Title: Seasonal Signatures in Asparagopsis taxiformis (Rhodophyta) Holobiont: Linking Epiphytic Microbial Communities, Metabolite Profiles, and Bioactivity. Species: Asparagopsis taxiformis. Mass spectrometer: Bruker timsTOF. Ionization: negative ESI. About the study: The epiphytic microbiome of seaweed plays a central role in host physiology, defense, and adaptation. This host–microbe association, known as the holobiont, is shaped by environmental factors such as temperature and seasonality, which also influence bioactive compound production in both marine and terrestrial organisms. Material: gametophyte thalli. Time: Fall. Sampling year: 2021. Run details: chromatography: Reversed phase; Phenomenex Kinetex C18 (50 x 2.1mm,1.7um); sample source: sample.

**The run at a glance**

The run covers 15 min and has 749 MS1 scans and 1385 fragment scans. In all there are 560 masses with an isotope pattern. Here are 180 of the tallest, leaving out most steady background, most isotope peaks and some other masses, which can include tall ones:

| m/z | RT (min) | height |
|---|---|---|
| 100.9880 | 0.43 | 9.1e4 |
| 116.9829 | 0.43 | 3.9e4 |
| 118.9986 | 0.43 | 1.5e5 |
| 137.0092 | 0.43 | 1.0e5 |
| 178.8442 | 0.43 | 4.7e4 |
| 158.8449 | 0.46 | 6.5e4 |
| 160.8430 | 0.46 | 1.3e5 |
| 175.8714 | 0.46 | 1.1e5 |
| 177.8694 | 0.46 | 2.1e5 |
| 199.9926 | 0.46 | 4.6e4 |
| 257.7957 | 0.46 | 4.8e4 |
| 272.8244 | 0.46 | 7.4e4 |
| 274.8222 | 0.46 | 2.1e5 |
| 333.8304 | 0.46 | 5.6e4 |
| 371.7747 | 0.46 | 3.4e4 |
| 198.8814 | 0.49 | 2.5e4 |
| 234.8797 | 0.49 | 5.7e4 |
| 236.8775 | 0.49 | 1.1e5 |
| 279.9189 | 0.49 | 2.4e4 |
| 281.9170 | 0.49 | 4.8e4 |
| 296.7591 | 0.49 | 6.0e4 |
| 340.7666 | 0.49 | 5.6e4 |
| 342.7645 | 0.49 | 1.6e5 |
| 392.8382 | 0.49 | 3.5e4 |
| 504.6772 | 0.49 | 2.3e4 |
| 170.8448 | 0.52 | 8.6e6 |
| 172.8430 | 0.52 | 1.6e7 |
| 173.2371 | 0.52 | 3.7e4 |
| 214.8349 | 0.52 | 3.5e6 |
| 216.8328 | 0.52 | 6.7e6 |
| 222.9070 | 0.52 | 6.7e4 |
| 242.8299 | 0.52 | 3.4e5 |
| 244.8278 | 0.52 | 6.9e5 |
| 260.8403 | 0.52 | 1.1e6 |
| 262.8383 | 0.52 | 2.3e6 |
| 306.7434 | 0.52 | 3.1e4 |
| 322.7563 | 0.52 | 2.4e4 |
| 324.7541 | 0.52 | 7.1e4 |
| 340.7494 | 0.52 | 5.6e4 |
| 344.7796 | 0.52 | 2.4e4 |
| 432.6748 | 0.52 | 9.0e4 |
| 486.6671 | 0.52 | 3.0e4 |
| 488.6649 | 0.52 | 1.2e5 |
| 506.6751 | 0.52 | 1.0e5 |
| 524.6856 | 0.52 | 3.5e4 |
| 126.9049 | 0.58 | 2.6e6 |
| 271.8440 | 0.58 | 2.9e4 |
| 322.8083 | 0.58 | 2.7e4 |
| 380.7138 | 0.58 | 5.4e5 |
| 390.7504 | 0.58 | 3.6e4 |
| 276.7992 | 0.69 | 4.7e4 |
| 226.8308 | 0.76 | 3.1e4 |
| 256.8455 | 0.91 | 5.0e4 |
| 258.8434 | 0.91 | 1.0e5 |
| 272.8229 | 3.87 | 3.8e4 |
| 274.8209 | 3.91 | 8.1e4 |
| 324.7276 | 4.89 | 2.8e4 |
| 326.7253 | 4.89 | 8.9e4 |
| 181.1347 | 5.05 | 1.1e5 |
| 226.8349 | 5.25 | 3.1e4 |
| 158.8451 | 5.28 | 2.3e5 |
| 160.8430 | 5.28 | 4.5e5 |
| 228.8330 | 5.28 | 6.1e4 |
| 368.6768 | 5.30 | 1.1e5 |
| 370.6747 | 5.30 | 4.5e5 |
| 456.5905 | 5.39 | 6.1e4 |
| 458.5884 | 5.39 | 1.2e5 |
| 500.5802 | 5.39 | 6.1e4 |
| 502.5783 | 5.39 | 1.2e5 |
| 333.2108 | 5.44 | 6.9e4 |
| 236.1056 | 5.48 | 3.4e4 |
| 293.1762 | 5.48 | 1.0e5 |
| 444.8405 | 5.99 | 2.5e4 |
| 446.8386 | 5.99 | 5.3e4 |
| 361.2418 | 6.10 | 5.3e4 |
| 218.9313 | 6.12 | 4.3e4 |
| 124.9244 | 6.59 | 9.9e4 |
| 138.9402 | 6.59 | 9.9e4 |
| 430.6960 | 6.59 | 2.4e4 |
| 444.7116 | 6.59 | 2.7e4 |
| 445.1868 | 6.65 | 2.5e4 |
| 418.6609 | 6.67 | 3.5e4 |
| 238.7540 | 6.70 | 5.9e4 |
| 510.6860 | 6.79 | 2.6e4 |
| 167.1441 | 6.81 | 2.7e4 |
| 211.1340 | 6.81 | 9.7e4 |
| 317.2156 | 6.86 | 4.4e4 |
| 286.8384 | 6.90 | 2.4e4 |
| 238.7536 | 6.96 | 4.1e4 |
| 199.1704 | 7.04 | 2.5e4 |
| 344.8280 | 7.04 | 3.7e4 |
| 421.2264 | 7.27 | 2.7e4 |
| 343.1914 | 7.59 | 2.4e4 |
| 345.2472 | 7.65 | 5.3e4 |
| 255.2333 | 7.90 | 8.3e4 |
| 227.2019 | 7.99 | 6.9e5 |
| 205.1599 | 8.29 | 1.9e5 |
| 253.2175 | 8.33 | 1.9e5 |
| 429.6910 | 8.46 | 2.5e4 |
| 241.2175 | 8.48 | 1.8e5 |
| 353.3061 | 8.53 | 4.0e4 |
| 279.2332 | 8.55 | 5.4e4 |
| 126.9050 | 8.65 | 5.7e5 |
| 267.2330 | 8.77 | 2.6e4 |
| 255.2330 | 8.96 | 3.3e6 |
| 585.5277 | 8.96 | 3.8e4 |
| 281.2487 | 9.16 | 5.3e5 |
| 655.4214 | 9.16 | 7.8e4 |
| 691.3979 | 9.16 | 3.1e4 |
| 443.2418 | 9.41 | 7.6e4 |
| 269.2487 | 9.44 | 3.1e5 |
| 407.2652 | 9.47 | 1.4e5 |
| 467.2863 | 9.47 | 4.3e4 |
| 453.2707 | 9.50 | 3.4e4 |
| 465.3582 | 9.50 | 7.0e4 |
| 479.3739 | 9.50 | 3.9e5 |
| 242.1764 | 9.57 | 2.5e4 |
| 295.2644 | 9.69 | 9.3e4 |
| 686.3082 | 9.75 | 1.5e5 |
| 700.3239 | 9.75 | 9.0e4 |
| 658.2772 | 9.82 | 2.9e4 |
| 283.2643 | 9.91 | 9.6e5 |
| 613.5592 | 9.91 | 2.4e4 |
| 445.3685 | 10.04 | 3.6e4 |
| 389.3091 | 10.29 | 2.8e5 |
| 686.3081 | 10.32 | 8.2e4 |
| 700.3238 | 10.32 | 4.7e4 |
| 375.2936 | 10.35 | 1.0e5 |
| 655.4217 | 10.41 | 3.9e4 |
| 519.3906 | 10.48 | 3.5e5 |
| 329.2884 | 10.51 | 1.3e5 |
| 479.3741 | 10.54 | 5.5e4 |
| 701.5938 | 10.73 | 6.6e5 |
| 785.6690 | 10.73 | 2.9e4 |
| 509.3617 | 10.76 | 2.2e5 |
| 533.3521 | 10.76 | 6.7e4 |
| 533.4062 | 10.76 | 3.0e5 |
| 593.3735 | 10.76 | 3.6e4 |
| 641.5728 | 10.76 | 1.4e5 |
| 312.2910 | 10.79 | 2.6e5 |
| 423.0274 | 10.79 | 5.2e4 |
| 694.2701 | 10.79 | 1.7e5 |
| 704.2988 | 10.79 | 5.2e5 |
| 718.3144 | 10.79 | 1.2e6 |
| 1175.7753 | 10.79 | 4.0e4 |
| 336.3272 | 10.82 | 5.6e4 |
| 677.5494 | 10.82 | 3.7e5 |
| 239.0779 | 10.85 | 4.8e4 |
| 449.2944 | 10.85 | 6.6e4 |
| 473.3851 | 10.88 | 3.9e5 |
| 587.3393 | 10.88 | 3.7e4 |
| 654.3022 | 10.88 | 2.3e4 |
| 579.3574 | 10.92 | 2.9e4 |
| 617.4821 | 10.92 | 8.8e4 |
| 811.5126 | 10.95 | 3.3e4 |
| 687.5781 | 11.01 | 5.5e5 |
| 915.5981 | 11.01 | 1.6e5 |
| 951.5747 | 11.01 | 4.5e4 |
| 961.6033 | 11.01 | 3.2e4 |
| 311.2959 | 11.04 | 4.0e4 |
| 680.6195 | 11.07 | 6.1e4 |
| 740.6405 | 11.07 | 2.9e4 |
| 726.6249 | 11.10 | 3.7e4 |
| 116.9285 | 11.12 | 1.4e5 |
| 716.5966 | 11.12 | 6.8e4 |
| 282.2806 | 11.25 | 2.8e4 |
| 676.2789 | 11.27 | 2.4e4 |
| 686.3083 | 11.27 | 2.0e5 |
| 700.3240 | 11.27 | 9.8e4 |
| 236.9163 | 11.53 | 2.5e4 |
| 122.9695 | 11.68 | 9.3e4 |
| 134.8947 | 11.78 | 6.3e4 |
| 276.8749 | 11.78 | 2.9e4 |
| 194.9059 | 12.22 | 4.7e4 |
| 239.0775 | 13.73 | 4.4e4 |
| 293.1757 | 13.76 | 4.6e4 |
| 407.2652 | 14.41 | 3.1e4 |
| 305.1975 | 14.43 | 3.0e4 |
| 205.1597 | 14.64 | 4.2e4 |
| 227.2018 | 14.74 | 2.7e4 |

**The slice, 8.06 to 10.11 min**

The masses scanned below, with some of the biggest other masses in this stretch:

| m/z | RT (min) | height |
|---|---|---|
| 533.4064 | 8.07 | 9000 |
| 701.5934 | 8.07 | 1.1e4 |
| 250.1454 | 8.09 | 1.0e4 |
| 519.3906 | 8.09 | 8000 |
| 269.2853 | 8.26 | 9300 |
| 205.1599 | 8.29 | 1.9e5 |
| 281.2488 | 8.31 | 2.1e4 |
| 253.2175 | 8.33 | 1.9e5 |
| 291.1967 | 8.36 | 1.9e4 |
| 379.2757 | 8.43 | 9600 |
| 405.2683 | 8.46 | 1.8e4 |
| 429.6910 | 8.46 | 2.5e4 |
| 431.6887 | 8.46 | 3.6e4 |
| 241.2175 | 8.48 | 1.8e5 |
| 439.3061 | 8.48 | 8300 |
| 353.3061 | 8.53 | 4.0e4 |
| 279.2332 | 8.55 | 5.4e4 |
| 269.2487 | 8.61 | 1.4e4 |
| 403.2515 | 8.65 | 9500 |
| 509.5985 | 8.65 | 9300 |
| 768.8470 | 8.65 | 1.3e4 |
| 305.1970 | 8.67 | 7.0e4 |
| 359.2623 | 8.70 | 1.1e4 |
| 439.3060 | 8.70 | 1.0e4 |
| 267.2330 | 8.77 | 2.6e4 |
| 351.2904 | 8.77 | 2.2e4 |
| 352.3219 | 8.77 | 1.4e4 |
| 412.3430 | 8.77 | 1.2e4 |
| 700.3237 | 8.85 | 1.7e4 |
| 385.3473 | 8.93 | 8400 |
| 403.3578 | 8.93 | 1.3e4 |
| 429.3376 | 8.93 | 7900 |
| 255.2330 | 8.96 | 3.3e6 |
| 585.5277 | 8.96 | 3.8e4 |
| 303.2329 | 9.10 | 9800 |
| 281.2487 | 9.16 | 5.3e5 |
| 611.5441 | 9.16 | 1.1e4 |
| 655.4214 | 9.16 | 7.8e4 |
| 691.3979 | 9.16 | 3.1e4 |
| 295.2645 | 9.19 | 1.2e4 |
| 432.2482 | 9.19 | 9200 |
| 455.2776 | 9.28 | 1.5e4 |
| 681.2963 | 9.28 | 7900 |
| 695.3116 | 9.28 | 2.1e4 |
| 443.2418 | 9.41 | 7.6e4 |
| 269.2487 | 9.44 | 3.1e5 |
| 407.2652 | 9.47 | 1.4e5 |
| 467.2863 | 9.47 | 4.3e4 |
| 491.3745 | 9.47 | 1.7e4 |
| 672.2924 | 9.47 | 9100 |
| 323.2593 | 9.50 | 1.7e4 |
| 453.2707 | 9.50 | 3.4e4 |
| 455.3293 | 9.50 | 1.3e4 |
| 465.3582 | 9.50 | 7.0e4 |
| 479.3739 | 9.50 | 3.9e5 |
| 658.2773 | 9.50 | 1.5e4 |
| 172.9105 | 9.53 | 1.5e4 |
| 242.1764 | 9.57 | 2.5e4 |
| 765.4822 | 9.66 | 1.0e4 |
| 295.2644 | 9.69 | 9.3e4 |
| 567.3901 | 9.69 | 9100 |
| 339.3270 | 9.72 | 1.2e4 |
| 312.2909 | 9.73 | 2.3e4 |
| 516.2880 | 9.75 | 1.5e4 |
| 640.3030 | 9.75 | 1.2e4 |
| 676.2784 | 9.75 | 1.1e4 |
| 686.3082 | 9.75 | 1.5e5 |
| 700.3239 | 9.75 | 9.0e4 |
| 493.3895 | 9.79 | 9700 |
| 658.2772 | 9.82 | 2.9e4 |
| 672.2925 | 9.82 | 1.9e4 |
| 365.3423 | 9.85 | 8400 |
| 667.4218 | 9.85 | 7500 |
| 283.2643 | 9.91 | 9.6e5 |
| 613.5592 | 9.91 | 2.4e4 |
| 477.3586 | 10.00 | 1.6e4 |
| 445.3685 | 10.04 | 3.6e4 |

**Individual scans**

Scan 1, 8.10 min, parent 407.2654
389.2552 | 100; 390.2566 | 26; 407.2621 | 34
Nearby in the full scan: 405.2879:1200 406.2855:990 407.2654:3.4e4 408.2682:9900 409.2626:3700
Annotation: Best ion formula, uncertain: C20H39O8-. Possibly formed in the source. (p = 0.58).
Fragment ions:
  407.2621 = C20H39O8- precursor
  389.2552 = C20H37O7- (loss of H2O)

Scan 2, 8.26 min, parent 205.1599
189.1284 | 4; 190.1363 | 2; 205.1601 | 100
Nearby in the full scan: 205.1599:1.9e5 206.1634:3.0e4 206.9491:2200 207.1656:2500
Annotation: Tentatively 2,4-di-tert-Butylphenol, CC(C)(C)c1ccc(O)c(C(C)(C)C)c1 (C14H22O, [M-H]-). (p = 0.54). Class: Benzene and substituted derivatives.
Fragment ions:
  205.1601 = C14H21O- precursor
  190.1363 = C13H18O-•
  189.1284 = C13H17O- (loss of CH4)
Structure candidates for C14H22O [M-H]-, most likely first:
  2,4-di-tert-Butylphenol, CC(C)(C)c1ccc(O)c(C(C)(C)C)c1, p=0.54
  2,6-Di-tert-butylphenol, CC(C)(C)c1cccc(C(C)(C)C)c1O, p=0.09
  2,5-Di-tert-butylphenol, CC(C)(C)c1ccc(C(C)(C)C)c(O)c1, p=0.06
  not listed, p=0.31

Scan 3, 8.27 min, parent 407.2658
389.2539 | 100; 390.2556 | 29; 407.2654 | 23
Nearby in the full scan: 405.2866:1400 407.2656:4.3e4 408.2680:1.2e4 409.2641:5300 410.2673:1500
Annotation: Best ion formula, uncertain: C20H39O8-. This scan alone may not settle the call. (p = 0.80).
Fragment ions:
  407.2654 = C20H39O8- precursor
  389.2539 = C20H37O7- (loss of H2O)

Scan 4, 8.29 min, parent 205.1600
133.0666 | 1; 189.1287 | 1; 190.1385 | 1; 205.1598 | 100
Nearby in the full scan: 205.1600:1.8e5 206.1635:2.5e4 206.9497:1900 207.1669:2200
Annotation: Likely formula C14H22O ([M-H]-, ion C14H21O-). (p = 0.89).
Fragment ions:
  205.1598 = C14H21O- precursor
  189.1287 = C13H17O- (loss of CH4)
  133.0666 = C9H9O- (loss of C5H12)
Structure candidates for C14H22O [M-H]-, most likely first:
  3,5-Di-tert-butylphenol, CC(C)(C)c1cc(O)cc(C(C)(C)C)c1, p=0.28
  2,5-Di-tert-butylphenol, CC(C)(C)c1ccc(C(C)(C)C)c(O)c1, p=0.19
  2,6-Di-tert-butylphenol, CC(C)(C)c1cccc(C(C)(C)C)c1O, p=0.18
  not listed, p=0.35

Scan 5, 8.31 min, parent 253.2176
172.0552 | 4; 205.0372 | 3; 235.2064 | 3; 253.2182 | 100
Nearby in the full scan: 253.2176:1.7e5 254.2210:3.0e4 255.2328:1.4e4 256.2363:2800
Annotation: The ion is C16H29O2-.

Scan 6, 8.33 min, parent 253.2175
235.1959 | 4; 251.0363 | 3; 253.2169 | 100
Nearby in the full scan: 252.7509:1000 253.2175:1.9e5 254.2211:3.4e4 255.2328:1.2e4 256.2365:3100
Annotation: The ion is C16H29O2-. This scan alone may not settle the call.

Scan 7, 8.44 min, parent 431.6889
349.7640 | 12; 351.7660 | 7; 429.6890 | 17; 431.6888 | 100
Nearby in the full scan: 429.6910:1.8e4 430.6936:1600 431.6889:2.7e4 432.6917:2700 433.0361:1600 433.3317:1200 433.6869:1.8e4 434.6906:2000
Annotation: Likely inorganic or metal-containing ion. (p = 0.80)

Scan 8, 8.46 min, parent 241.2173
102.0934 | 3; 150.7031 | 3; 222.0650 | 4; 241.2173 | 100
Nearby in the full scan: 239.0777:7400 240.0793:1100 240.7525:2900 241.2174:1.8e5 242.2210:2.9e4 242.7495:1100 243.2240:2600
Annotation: Best ion formula, uncertain: C15H29O2-. This scan alone may not settle the call.

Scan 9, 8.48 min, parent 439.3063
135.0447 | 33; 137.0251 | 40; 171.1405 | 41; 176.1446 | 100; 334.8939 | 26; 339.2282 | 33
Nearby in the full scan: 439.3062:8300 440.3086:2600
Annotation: Best ion formula, uncertain: C25H43O6-. This scan alone may not settle the call. Some main peaks are unassigned, so the spectrum may be mixed.

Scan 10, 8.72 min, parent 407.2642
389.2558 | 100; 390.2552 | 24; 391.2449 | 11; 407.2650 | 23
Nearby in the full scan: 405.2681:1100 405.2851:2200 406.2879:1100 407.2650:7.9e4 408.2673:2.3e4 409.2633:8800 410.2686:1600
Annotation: Best ion formula, uncertain: C20H39O8-. This scan alone may not settle the call. (p = 0.79).
Fragment ions:
  407.2650 = C20H39O8- precursor
  389.2558 = C20H37O7- (loss of H2O)

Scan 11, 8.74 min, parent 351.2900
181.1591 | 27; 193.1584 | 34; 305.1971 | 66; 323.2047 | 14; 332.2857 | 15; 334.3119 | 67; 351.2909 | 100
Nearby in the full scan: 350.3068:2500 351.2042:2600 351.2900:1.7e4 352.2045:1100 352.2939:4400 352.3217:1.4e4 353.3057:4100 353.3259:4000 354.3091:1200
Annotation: Best ion formula, uncertain: C22H39O3-. This scan alone may not settle the call. Some main peaks are unassigned, so the spectrum may be mixed.

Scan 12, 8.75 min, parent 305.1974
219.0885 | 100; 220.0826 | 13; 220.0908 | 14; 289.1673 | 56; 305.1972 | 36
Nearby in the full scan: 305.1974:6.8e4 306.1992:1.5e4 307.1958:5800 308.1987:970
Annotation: Best ion formula, uncertain: C15H29O6-. This scan alone may not settle the call.

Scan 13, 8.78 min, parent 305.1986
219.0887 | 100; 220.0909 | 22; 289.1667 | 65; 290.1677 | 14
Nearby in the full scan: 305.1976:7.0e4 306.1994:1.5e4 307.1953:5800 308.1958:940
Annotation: Best ion formula, uncertain: C15H29O6-. This scan alone may not settle the call.

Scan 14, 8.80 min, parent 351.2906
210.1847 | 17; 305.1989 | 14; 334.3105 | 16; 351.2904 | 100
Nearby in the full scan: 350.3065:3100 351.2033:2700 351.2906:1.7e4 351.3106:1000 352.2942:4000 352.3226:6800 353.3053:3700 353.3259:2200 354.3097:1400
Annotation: Best ion formula, uncertain: C22H39O3-. This scan alone may not settle the call.

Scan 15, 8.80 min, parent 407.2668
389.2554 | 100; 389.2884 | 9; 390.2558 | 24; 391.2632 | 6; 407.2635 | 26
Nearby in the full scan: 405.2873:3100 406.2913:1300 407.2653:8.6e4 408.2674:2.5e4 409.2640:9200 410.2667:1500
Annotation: Best ion formula, uncertain: C20H39O8-. This scan alone may not settle the call. (p = 0.82).
Fragment ions:
  407.2635 = C20H39O8- precursor
  389.2554 = C20H37O7- (loss of H2O)

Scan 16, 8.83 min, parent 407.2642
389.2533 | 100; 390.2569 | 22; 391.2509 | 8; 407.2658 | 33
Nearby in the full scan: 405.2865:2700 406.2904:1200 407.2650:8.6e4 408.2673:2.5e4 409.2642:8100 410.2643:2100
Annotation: Best ion formula, uncertain: C20H39O8-. This scan alone may not settle the call. (p = 0.79).
Fragment ions:
  407.2658 = C20H39O8- precursor
  389.2533 = C20H37O7- (loss of H2O)

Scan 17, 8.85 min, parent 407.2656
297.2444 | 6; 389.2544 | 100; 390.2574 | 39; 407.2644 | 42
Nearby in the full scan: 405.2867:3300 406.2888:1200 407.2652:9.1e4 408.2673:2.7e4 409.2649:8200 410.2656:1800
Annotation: Best ion formula, uncertain: C20H39O8-. This scan alone may not settle the call. (p = 0.79).
Fragment ions:
  407.2644 = C20H39O8- precursor
  389.2544 = C20H37O7- (loss of H2O)
  297.2444 = C18H33O3-

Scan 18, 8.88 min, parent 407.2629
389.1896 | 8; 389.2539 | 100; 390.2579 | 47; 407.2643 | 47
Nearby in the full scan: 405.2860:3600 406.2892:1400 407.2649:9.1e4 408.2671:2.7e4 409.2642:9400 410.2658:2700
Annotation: Best ion formula, uncertain: C24H39O3S-.

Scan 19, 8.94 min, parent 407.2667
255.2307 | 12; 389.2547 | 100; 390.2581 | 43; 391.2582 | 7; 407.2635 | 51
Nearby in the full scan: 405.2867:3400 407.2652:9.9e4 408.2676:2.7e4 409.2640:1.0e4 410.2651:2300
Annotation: Best ion formula, uncertain: C20H39O8-. This scan alone may not settle the call. (p = 0.79).
Fragment ions:
  407.2635 = C20H39O8- precursor
  389.2547 = C20H37O7- (loss of H2O)

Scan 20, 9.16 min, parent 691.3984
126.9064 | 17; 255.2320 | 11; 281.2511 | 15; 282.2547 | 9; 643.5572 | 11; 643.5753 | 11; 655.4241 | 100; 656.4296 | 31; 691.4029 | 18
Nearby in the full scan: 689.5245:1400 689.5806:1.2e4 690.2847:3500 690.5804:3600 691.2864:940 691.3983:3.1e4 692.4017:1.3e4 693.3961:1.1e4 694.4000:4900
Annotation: Likely formula C39H60O8 ([M+Cl]-, ion C39H60ClO8-). (p = 0.90). Class: Benzene and substituted derivatives. Another ion of the same compound would help confirm this.
Fragment ions:
  691.4029 = C39H60ClO8- precursor
  655.4241 = C39H59O8- (loss of HCl)
  255.2320 = C16H31O2-

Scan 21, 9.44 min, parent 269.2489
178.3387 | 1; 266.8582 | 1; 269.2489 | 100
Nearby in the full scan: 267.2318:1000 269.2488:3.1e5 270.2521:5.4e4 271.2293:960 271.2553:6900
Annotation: The ion is C17H33O2-. This scan alone may not settle the call.

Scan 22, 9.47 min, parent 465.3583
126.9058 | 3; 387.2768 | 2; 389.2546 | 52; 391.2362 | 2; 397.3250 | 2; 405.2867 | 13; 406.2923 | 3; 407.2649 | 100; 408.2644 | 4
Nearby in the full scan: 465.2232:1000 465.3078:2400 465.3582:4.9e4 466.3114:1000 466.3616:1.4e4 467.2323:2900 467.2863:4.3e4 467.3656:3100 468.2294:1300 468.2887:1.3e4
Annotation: Best ion formula, uncertain: C28H49O5-. Another ion of the same compound would help confirm this. Some main peaks are unassigned, so the spectrum may be mixed.

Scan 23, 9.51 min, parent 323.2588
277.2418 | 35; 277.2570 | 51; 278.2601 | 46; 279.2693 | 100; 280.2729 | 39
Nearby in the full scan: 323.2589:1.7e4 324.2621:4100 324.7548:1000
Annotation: The ion is C20H35O3-. This scan alone may not settle the call.

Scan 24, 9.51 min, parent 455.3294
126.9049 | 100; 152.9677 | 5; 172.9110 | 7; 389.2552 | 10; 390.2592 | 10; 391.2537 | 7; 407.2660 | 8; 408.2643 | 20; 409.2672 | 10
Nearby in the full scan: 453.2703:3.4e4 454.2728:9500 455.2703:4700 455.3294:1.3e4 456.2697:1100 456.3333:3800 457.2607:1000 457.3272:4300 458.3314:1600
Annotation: Best ion formula, uncertain: C27H48ClO3-. Another ion of the same compound would help confirm this. Some main peaks are unassigned, so the spectrum may be mixed.

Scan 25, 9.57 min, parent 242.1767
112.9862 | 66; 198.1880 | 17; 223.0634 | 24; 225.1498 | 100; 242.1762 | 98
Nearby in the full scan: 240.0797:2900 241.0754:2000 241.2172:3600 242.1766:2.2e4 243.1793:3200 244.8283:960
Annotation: The ion is C13H24NO3-. This scan alone may not settle the call.

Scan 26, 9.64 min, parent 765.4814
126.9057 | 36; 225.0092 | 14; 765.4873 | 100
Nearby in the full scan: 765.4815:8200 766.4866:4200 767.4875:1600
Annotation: Best ion formula, uncertain: C39H73O12S-. This scan alone may not settle the call.

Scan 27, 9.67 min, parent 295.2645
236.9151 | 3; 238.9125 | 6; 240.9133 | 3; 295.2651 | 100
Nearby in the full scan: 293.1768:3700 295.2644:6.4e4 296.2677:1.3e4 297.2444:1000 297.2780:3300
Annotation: The ion is C19H35O2-.

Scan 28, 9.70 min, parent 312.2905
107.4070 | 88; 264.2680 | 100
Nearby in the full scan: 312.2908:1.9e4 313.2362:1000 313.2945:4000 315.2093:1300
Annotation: Best ion formula, uncertain: C19H38NO2-. This scan alone may not settle the call.

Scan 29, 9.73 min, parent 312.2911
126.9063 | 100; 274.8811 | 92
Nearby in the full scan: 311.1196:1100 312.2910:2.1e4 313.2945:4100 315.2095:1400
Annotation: Best ion formula, uncertain: C19H38NO2-. This scan alone may not settle the call. Some main peaks are unassigned, so the spectrum may be mixed.

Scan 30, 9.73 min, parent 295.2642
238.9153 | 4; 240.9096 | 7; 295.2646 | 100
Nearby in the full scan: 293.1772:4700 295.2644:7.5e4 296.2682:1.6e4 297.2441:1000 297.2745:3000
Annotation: The ion is C19H35O2-. This scan alone may not settle the call.

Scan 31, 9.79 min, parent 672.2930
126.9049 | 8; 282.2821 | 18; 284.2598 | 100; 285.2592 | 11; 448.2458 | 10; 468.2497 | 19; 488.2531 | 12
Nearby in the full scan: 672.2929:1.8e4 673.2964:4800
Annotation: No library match. Formula candidates: C37H42N3O9-, score 0.22.

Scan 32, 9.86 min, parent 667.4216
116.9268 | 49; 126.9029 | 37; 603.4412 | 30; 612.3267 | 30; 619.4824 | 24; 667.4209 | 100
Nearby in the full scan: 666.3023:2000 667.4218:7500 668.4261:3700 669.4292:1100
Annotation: Best ion formula, uncertain: C40H59O8-. This scan alone may not settle the call. Some main peaks are unassigned, so the spectrum may be mixed.

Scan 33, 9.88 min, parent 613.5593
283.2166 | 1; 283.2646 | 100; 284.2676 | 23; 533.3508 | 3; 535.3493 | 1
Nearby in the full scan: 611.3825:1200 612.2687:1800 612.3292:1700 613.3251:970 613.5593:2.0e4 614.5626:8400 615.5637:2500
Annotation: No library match. Formula candidates: C41H73O3-, score 0.22.

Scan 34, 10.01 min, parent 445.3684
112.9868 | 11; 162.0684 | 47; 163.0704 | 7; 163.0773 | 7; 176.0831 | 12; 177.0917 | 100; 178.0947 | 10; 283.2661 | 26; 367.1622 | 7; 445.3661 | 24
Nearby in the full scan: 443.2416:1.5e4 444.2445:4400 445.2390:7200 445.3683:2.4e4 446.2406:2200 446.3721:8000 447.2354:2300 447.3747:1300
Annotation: Likely formula C29H50O3 ([M-H]-, ion C29H49O3-). This scan alone may not settle the call. (p = 0.77).
Fragment ions:
  445.3661 = C29H49O3- precursor
  177.0917 = C11H13O2-
  163.0773 = C10H11O2-
  162.0684 = C10H10O2-•
Structure candidates for C29H50O3 [M-H]-, most likely first:
  Tocopherylquinone, CC1=C(C)C(=O)C(CCC(C)(O)CCCC(C)CCCC(C)CCCC(C)C)=C(C)C1=O, p=0.39
  CC1=C(C)C2(O)OC(C)(CCCC(C)CCCC(C)CCCC(C)C)CCC2=C(C)C1=O, p=0.04
  CCCCCCCCCCCCCCCCC(C)(O)CCC1=C(C)C(=O)C(C)=C(C)C1=O, p=0.04
  not listed, p=0.53

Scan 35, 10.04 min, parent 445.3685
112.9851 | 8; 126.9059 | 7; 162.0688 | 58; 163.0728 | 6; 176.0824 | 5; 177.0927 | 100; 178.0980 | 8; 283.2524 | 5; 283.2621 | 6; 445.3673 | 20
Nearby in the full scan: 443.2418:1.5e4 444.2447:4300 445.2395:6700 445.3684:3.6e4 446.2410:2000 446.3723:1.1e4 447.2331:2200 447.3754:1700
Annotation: Tentatively Tocopherylquinone, CC1=C(C)C(=O)C(CCC(C)(O)CCCC(C)CCCC(C)CCCC(C)C)=C(C)C1=O or a related isomer (C29H50O3, [M-H]-). (p = 0.51). Class: Prenol lipids. This scan alone may not settle the call.
Fragment ions:
  445.3673 = C29H49O3- precursor
  177.0927 = C11H13O2-
  162.0688 = C10H10O2-•

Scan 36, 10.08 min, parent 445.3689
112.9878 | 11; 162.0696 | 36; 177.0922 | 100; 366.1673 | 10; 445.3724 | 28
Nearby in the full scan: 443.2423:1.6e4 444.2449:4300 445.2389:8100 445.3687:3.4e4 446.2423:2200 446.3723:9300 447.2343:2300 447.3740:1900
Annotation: Likely formula C29H50O3 ([M-H]-, ion C29H49O3-). This scan alone may not settle the call. (p = 0.77).
Fragment ions:
  445.3724 = C29H49O3- precursor
  177.0922 = C11H13O2-
  162.0696 = C10H10O2-•
Structure candidates for C29H50O3 [M-H]-, most likely first:
  Tocopherylquinone, CC1=C(C)C(=O)C(CCC(C)(O)CCCC(C)CCCC(C)CCCC(C)C)=C(C)C1=O, p=0.39
  CC1=C(C)C2(O)OC(C)(CCCC(C)CCCC(C)CCCC(C)C)CCC2=C(C)C1=O, p=0.04
  CCCCCCCCCCCCCCCCC(C)(O)CCC1=C(C)C(=O)C(C)=C(C)C1=O, p=0.04
  not listed, p=0.53

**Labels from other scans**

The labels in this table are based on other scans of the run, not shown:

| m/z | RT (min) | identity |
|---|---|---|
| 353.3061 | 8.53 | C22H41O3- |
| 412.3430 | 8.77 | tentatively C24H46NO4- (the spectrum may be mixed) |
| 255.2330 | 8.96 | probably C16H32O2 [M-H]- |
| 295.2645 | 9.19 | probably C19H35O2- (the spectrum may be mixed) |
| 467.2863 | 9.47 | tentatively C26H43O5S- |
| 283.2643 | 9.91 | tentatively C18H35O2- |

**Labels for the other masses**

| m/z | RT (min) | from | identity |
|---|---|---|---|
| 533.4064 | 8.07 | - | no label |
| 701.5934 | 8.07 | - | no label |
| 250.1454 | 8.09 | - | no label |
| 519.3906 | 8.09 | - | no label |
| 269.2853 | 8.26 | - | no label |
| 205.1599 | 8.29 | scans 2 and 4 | tentatively 2,4-di-tert-Butylphenol, C14H22O [M-H]-, usually a lab contaminant |
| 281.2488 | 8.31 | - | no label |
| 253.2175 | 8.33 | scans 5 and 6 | probably C16H29O2- |
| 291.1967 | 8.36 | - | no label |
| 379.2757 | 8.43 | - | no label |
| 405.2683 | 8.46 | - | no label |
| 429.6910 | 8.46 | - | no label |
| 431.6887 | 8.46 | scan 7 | probably an inorganic or metal-containing ion |
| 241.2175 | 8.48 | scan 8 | tentatively C15H29O2- |
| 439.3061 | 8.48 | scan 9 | tentatively C25H43O6- (the spectrum may be mixed) |
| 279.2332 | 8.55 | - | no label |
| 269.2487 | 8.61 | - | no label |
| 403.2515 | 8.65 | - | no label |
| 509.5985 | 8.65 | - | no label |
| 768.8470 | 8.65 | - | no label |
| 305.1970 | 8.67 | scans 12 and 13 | tentatively C15H29O6- |
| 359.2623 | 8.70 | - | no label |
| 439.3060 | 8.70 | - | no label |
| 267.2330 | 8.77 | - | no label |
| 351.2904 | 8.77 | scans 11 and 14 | tentatively C22H39O3- (the spectrum may be mixed) |
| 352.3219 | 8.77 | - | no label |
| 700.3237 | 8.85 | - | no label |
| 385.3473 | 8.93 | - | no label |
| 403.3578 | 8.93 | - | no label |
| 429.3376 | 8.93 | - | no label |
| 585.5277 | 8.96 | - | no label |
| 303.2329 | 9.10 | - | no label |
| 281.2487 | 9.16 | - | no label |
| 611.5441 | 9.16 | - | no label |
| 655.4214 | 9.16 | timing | probably [M-H]- of the molecule that gives 691.3979 (C39H60O8) |
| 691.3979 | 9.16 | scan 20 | probably C39H60O8 [M+Cl]- |
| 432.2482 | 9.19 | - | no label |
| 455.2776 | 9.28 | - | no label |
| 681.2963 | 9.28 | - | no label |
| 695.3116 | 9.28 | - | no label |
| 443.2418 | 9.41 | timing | probably [M+Cl]- of the molecule that gives 407.2652 (tentatively C20H40O8) |
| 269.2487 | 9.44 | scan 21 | probably C17H33O2- |
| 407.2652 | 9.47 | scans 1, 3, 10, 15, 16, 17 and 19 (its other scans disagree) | tentatively C20H39O8-, which with 453.2707 and 443.2418 fits [M-H]- of C20H40O8 |
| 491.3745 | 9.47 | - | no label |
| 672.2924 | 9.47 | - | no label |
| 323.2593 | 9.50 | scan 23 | probably C20H35O3- |
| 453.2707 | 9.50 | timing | probably [M+HCOO]- of the molecule that gives 407.2652 (tentatively C20H40O8) |
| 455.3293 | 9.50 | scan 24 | tentatively C27H48ClO3- (the spectrum may be mixed) |
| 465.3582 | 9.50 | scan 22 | tentatively C28H49O5- (the spectrum may be mixed) |
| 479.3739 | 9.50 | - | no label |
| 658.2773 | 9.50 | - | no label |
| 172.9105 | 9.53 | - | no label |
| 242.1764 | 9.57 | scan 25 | probably C13H24NO3- |
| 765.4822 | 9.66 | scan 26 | tentatively C39H73O12S- |
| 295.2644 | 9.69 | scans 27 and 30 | probably C19H35O2- |
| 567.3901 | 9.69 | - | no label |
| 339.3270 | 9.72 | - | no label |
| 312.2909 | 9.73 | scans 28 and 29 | tentatively C19H38NO2- |
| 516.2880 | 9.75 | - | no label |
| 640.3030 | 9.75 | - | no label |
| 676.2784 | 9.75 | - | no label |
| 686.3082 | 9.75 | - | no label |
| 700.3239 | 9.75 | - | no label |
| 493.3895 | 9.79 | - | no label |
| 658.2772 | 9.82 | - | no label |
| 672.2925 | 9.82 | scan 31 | no label |
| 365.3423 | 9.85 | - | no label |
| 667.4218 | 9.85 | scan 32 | tentatively C40H59O8- (the spectrum may be mixed) |
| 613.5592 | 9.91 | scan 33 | no label |
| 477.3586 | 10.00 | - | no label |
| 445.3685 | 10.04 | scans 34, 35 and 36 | tentatively Tocopherylquinone or an isomer, C29H50O3 [M-H]- |

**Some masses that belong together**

- At 9.16 min, 2 masses probably come from one molecule, C39H60O8: 691.3979 [M+Cl]- and 655.4214 [M-H]-.
- At 9.47 min, 3 masses probably come from one molecule, C20H40O8: 407.2652 [M-H]-, 453.2707 [M+HCOO]- and 443.2418 [M+Cl]-.